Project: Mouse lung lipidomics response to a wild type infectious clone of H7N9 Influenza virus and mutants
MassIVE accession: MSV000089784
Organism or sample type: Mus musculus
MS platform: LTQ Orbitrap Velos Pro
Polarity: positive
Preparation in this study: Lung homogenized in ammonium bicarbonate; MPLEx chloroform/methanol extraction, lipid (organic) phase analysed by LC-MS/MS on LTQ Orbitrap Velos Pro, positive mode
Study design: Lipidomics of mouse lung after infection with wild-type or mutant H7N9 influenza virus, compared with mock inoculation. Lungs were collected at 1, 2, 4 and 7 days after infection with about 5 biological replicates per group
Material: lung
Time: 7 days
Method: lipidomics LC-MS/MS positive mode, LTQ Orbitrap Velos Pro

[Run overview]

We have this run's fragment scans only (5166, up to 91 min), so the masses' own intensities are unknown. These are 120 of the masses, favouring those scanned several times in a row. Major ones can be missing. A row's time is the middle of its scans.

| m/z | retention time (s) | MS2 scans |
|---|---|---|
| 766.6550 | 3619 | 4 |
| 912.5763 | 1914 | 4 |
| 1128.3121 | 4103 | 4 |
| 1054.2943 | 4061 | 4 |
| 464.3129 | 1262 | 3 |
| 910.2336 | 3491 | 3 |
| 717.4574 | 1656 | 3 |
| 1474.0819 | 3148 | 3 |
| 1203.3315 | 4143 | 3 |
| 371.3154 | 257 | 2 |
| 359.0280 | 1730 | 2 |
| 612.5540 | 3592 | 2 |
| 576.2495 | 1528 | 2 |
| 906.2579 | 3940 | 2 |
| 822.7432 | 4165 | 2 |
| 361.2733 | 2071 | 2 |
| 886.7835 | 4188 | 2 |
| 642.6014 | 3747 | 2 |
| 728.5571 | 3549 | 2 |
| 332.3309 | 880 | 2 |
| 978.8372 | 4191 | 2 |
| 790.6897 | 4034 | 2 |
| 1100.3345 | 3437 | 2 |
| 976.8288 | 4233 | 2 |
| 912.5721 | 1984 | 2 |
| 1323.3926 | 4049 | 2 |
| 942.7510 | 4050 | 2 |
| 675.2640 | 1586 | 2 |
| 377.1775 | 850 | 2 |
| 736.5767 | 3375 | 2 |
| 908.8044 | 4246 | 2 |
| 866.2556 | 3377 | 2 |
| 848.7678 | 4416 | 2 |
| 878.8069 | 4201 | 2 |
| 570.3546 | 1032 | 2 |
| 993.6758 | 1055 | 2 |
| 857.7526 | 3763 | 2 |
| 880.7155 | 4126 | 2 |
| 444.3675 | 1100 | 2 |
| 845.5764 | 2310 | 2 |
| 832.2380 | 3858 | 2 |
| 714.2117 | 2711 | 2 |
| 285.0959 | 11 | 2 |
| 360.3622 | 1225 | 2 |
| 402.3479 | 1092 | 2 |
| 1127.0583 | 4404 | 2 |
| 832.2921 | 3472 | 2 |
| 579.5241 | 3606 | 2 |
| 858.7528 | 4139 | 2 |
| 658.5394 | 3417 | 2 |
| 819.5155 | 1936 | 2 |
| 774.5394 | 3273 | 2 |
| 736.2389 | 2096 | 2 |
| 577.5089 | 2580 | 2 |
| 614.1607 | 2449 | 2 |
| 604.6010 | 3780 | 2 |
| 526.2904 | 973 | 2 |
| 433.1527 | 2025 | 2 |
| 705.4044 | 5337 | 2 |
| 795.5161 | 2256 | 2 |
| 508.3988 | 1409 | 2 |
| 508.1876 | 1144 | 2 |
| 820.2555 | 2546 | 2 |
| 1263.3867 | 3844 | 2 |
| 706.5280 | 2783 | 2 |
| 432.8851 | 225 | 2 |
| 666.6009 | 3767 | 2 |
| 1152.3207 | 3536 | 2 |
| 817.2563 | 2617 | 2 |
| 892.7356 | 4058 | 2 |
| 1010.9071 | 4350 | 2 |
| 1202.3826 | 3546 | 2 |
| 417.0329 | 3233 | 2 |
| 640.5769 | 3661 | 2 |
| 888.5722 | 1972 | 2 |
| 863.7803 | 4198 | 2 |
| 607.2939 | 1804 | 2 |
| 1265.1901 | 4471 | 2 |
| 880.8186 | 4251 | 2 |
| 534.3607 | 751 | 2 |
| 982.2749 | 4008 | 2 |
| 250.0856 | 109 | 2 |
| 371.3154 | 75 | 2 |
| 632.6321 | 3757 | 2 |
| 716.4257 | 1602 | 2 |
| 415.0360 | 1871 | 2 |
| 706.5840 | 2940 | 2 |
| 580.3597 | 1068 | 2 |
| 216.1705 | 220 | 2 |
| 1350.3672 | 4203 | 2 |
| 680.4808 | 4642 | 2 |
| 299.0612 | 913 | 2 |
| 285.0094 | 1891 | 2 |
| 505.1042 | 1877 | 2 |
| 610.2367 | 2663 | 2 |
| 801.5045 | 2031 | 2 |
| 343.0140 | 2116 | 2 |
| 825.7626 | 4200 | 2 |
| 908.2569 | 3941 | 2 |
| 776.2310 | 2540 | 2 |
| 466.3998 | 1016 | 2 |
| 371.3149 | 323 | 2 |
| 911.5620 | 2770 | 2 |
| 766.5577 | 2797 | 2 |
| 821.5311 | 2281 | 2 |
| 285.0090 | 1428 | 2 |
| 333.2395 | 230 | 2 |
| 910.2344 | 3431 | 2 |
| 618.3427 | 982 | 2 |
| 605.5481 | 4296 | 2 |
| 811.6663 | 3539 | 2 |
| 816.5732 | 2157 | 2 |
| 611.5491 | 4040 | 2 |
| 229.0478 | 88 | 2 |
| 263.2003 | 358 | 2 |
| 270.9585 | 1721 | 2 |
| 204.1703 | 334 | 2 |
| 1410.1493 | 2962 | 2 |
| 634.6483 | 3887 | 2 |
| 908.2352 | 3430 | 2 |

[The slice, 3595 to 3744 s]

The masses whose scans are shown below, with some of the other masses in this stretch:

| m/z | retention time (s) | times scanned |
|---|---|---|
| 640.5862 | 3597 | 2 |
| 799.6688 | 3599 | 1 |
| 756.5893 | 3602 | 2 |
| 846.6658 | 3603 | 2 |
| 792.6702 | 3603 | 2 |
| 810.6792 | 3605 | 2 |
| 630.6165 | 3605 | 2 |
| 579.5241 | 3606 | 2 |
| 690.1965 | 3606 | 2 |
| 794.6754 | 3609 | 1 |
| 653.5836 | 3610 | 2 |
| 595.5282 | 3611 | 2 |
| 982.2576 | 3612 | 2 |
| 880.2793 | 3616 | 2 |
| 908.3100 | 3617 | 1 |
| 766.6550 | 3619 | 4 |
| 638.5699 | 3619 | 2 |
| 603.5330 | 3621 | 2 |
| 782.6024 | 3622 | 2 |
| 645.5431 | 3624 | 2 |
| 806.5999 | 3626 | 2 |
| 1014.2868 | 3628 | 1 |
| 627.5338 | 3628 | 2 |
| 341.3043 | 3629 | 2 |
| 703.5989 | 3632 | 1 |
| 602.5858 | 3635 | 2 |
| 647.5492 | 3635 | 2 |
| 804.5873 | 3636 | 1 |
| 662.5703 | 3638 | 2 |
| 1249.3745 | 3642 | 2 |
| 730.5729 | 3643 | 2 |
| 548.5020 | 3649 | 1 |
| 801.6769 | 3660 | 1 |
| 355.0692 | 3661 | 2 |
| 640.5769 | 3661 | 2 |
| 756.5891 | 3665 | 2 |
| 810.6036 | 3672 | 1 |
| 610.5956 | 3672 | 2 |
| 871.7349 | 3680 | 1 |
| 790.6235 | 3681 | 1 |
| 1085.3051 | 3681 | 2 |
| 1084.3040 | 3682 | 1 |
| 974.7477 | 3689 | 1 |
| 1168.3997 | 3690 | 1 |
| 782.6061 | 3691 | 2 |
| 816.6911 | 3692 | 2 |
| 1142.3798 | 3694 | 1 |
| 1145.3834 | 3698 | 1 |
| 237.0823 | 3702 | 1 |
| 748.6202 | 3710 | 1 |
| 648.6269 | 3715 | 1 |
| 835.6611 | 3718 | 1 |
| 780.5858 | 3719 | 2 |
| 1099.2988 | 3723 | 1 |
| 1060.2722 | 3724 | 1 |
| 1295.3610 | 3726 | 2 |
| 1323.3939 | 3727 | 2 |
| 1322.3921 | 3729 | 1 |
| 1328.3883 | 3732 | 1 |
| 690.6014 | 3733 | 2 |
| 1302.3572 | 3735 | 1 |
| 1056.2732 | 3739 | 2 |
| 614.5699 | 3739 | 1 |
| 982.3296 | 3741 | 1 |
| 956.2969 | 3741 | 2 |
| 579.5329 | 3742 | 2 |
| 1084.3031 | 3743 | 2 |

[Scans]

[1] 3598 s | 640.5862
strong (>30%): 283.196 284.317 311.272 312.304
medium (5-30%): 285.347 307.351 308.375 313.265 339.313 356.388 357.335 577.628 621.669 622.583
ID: Ion formula probably C39H78NO5+.

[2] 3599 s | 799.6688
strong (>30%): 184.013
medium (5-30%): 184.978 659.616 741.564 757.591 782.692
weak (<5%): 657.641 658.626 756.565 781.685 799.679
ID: Tentatively the lipid SM 41:2;O2 (C46H91N2O6P, [M+H]+). Another ion of the same compound would help confirm this.
Peak formulas, by exact mass: 658.626: C40H85NO3P+

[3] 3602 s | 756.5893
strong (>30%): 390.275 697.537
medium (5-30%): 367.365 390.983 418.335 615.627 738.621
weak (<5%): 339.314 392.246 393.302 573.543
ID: Ion formula probably C43H83NO7P+. Likely class: Glycerophospholipids.
Peak formulas, by exact mass: 390.275: C20H41NO4P+ | 697.537: C40H76NO6P+•

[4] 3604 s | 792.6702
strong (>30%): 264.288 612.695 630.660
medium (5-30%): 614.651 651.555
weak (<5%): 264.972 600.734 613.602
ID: Ion formula C48H90NO7+; adduct and structure open. A better scan would help confirm this. Much of the strong signal is not assigned to this ion.

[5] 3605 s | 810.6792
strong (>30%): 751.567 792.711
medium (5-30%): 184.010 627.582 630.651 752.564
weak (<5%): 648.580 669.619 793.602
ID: Ion formula probably C48H92NO8+. A better scan would help confirm this. Much of the strong signal is not assigned to this ion.

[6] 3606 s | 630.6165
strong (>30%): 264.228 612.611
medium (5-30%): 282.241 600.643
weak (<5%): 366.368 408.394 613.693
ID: Ion formula C42H80NO2+; adduct and structure open. A better scan would help confirm this.

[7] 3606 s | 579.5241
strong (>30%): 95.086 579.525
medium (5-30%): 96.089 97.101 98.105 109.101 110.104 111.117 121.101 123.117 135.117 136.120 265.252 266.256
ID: Low-mass fragments fit 135.117 C10H15+, 123.117 C9H15+, 121.101 C9H13+, 111.117 C8H15+, 109.101 C8H13+, 97.101 C7H13+, 95.086 C7H11+.

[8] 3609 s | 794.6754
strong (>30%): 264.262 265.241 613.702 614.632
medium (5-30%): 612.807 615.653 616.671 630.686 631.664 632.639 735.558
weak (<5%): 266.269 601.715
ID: Ion formula probably C48H90NO7+. The selected precursor is its M+2 isotope peak.

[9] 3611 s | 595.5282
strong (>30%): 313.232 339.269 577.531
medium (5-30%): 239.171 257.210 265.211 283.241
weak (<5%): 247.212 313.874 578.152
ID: Ion formula C37H71O5+; adduct and structure open. A better scan would help confirm this. Much of the strong signal is not assigned to this ion.

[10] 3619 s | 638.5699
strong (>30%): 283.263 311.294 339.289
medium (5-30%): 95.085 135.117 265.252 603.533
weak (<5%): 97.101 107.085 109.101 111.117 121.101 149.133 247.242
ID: Level 3: DG 18:1_18:1 | C39H72O5 | [M+NH4]+.
Peak formulas, by exact mass: 95.085: C7H11+ | 97.101: C7H13+ | 121.101: C9H13+ | 135.117: C10H15+ | 247.242: C18H31+ | 265.252: C18H33O+ | 283.263: C18H35O2+ | 311.294: C20H39O2+ | 339.289: C21H39O3+ | 603.533: C39H71O4+

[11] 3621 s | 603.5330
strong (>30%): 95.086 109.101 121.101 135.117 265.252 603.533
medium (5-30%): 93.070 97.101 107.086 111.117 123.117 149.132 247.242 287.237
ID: Ion formula C39H71O4+; adduct and structure open. Likely class: Glycerolipids.
Peak formulas, by exact mass: 93.070: C7H9+ | 95.086: C7H11+ | 97.101: C7H13+ | 107.086: C8H11+ | 109.101: C8H13+ | 111.117: C8H15+ | 121.101: C9H13+ | 123.117: C9H15+ | 135.117: C10H15+ | 149.132: C11H17+ | 247.242: C18H31+ | 265.252: C18H33O+ | 287.237: C20H31O+ | 603.533: precursor

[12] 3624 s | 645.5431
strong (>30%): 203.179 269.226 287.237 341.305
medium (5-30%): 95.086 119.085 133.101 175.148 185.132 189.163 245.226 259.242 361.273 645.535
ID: C41H73O5+; most likely C41H72O5 as [M+H]+. No structure assigned. Likely class: Glycerolipids.
Peak formulas, by exact mass: 95.086: C7H11+ | 119.085: C9H11+ | 133.101: C10H13+ | 175.148: C13H19+ | 185.132: C14H17+ | 189.163: C14H21+ | 203.179: C15H23+ | 245.226: C18H29+ | 259.242: C19H31+ | 269.226: C20H29+ | 287.237: C20H31O+ | 341.305: C21H41O3+ | 361.273: C23H37O3+

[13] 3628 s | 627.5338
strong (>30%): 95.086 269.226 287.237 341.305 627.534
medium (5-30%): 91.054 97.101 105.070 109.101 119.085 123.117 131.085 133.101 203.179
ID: C41H71O4+; most likely C41H72O5 as [M+H-H2O]+. No structure assigned. Likely class: Glycerolipids.
Peak formulas, by exact mass: 91.054: C7H7+ | 95.086: C7H11+ | 97.101: C7H13+ | 105.070: C8H9+ | 109.101: C8H13+ | 119.085: C9H11+ | 123.117: C9H15+ | 131.085: C10H11+ | 133.101: C10H13+ | 203.179: C15H23+ | 269.226: C20H29+ | 287.237: C20H31O+ | 341.305: C21H41O3+ | 627.534: precursor

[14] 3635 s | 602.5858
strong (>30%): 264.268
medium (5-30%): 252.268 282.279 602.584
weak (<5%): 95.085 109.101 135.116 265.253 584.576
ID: Cer 18:1;O2/22:1, C40H77NO3, [M+H-H2O]+; ceramide by its class-specific fragments.
Peak formulas, by exact mass: 252.268: C17H34N+ | 264.268: C18H34N+ | 282.279: C18H36NO+ | 602.584: precursor

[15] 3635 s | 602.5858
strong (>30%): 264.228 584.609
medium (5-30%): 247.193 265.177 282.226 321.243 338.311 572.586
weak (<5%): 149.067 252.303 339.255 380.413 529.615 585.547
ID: Ion formula C40H76NO2+; adduct and structure open. A better scan would help confirm this. Much of the strong signal is not assigned to this ion.

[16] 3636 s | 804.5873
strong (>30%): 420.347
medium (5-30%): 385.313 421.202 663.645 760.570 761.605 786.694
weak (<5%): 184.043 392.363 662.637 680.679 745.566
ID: Tentatively the lipid PE O-40:4 (C45H84NO7P, [M+Na]+). Another ion of the same compound would help confirm this.
Peak formulas, by exact mass: 420.347: C26H46NO3+

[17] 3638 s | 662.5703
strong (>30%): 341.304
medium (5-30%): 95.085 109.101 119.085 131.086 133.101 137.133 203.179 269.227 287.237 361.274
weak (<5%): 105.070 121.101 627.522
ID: [M+NH4]+ of C41H72O5. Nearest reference: DG 18:0_20:4; the fit is partial. Double-bond positions are not determined. Class: diacylglycerol.
Peak formulas, by exact mass: 95.085: C7H11+ | 105.070: C8H9+ | 109.101: C8H13+ | 119.085: C9H11+ | 121.101: C9H13+ | 131.086: C10H11+ | 133.101: C10H13+ | 137.133: C10H17+ | 203.179: C15H23+ | 269.227: C20H29+ | 287.237: C20H31O+ | 341.304: C21H41O3+ | 361.274: C23H37O3+

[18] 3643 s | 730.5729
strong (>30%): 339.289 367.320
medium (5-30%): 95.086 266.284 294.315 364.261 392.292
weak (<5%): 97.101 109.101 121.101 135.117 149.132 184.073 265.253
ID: Ion formula C41H81NO7P+; adduct and structure open. Likely class: Glycerophospholipids.
Peak formulas, by exact mass: 95.086: C7H11+ | 97.101: C7H13+ | 109.101: C8H13+ | 121.101: C9H13+ | 135.117: C10H15+ | 266.284: C18H36N+ | 294.315: C20H40N+ | 339.289: C21H39O3+ | 364.261: C18H39NO4P+ | 367.320: C23H43O3+ | 392.292: C20H43NO4P+

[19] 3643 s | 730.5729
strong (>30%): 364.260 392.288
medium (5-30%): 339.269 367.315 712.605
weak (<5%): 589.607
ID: Ion formula probably C41H81NO7P+.

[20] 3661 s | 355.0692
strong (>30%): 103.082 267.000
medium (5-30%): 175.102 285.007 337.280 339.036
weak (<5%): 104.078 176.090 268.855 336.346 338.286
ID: Reads as siloxane background ion. A better scan would help confirm this.

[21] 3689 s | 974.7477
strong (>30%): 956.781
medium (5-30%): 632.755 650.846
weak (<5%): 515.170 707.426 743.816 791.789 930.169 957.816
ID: Ion formula probably C54H104NO13+. Much of the strong signal is not assigned to this ion.

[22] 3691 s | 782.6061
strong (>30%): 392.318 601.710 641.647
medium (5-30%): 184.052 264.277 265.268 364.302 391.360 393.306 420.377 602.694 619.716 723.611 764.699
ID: Ion formula probably C45H85NO7P+. A better scan would help confirm this.

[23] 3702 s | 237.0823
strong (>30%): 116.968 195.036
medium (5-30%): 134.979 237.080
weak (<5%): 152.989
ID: Reads as inorganic or metal-containing ion.

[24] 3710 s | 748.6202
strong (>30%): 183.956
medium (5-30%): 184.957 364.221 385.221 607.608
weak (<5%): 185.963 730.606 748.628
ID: Tentative formulas, best first: C42H87NO7P+ 0.79. If right, neutral C42H86NO7P, [M+H]+.

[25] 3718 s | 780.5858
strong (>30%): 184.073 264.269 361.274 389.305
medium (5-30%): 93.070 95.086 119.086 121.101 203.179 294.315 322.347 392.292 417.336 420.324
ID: Ion formula C45H83NO7P+; adduct and structure open.
Peak formulas, by exact mass: 93.070: C7H9+ | 95.086: C7H11+ | 119.086: C9H11+ | 121.101: C9H13+ | 184.073: C5H15NO4P+ | 203.179: C15H23+ | 264.269: C18H34N+ | 294.315: C20H40N+ | 322.347: C22H44N+ | 361.274: C23H37O3+ | 389.305: C25H41O3+ | 392.292: C20H43NO4P+ | 417.336: C27H45O3+ | 420.324: C22H47NO4P+

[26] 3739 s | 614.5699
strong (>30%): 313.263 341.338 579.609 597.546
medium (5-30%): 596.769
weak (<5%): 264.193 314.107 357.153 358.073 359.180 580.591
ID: Ion formula C37H76NO5+; adduct and structure open.

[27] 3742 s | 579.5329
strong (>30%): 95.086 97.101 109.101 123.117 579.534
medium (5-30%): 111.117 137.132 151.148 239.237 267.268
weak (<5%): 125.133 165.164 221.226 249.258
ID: Ion formula C37H71O4+; adduct and structure open. Likely class: Glycerolipids.
Peak formulas, by exact mass: 95.086: C7H11+ | 97.101: C7H13+ | 109.101: C8H13+ | 111.117: C8H15+ | 123.117: C9H15+ | 125.133: C9H17+ | 137.132: C10H17+ | 151.148: C11H19+ | 165.164: C12H21+ | 221.226: C16H29+ | 239.237: C16H31O+ | 267.268: C18H35O+ | 579.534: precursor

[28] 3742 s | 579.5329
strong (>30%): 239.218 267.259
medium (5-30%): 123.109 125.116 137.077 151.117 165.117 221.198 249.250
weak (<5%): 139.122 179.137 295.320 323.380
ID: Ion formula C37H71O4+; adduct and structure open. A better scan would help confirm this.

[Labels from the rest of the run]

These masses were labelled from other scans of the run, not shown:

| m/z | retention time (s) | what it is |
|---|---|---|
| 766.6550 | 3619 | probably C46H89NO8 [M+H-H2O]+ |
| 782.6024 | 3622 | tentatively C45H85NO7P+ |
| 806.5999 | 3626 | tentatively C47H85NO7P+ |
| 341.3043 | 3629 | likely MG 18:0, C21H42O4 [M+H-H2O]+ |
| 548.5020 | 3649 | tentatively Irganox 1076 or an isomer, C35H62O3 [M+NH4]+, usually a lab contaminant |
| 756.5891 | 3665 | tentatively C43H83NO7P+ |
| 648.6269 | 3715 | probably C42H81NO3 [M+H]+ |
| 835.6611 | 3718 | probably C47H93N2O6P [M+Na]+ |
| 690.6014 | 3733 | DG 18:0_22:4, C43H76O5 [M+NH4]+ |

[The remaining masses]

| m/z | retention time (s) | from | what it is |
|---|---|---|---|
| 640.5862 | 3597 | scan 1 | tentatively C39H78NO5+ |
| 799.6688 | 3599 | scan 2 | tentatively SM 41:2;O2, C46H91N2O6P [M+H]+ |
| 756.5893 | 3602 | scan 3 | tentatively C43H83NO7P+ |
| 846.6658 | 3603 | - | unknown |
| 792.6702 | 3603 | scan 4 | probably C48H90NO7+ (the spectrum may be mixed) |
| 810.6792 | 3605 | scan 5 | tentatively C48H92NO8+ (the spectrum may be mixed) |
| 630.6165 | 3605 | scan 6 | probably C42H80NO2+ |
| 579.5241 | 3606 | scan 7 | unknown |
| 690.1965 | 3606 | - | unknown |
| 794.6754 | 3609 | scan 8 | perhaps an isotope peak of C48H90NO7+ |
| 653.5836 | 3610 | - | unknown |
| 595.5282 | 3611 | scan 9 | probably C37H71O5+ (the spectrum may be mixed) |
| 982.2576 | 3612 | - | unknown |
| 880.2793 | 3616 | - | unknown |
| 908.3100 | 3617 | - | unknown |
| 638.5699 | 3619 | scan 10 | DG 18:1_18:1, C39H72O5 [M+NH4]+ |
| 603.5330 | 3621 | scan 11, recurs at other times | C39H71O4+ (perhaps background, or a peak's tail) |
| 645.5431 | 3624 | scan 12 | probably C41H72O5 [M+H]+ |
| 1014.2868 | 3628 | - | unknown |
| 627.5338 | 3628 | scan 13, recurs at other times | probably C41H72O5 [M+H-H2O]+ (perhaps background, or a peak's tail) |
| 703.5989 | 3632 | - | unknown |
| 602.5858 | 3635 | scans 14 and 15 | Cer 18:1;O2/22:1, C40H77NO3 [M+H-H2O]+ |
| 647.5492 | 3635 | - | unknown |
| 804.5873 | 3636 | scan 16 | tentatively PE O-40:4, C45H84NO7P [M+Na]+ |
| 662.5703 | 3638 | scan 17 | tentatively DG 18:0_20:4 or an isomer, C41H72O5 [M+NH4]+ |
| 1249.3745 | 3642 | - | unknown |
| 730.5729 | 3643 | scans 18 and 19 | C41H81NO7P+ |
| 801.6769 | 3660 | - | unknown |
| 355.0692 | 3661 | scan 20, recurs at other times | probably a siloxane background ion (perhaps background, or a peak's tail) |
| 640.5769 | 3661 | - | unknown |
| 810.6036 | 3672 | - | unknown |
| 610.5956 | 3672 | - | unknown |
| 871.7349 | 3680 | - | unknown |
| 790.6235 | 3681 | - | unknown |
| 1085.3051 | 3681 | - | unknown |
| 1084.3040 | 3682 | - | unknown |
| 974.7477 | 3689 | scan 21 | tentatively C54H104NO13+ (the spectrum may be mixed) |
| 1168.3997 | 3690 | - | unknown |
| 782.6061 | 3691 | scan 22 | tentatively C45H85NO7P+ |
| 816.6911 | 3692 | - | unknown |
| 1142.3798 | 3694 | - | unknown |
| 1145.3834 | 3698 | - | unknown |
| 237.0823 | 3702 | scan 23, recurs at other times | probably an inorganic or metal-containing ion (perhaps background, or a peak's tail) |
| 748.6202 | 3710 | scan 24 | unknown |
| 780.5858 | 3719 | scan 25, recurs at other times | C45H83NO7P+ (perhaps background, or a peak's tail) |
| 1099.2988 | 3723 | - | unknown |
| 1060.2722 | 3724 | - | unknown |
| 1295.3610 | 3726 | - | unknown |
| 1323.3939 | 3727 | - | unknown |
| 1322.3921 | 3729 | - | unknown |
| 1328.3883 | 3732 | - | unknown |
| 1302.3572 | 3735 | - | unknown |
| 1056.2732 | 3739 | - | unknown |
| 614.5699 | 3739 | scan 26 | probably C37H76NO5+ |
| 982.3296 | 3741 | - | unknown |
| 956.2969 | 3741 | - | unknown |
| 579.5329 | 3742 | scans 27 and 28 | C37H71O4+ |
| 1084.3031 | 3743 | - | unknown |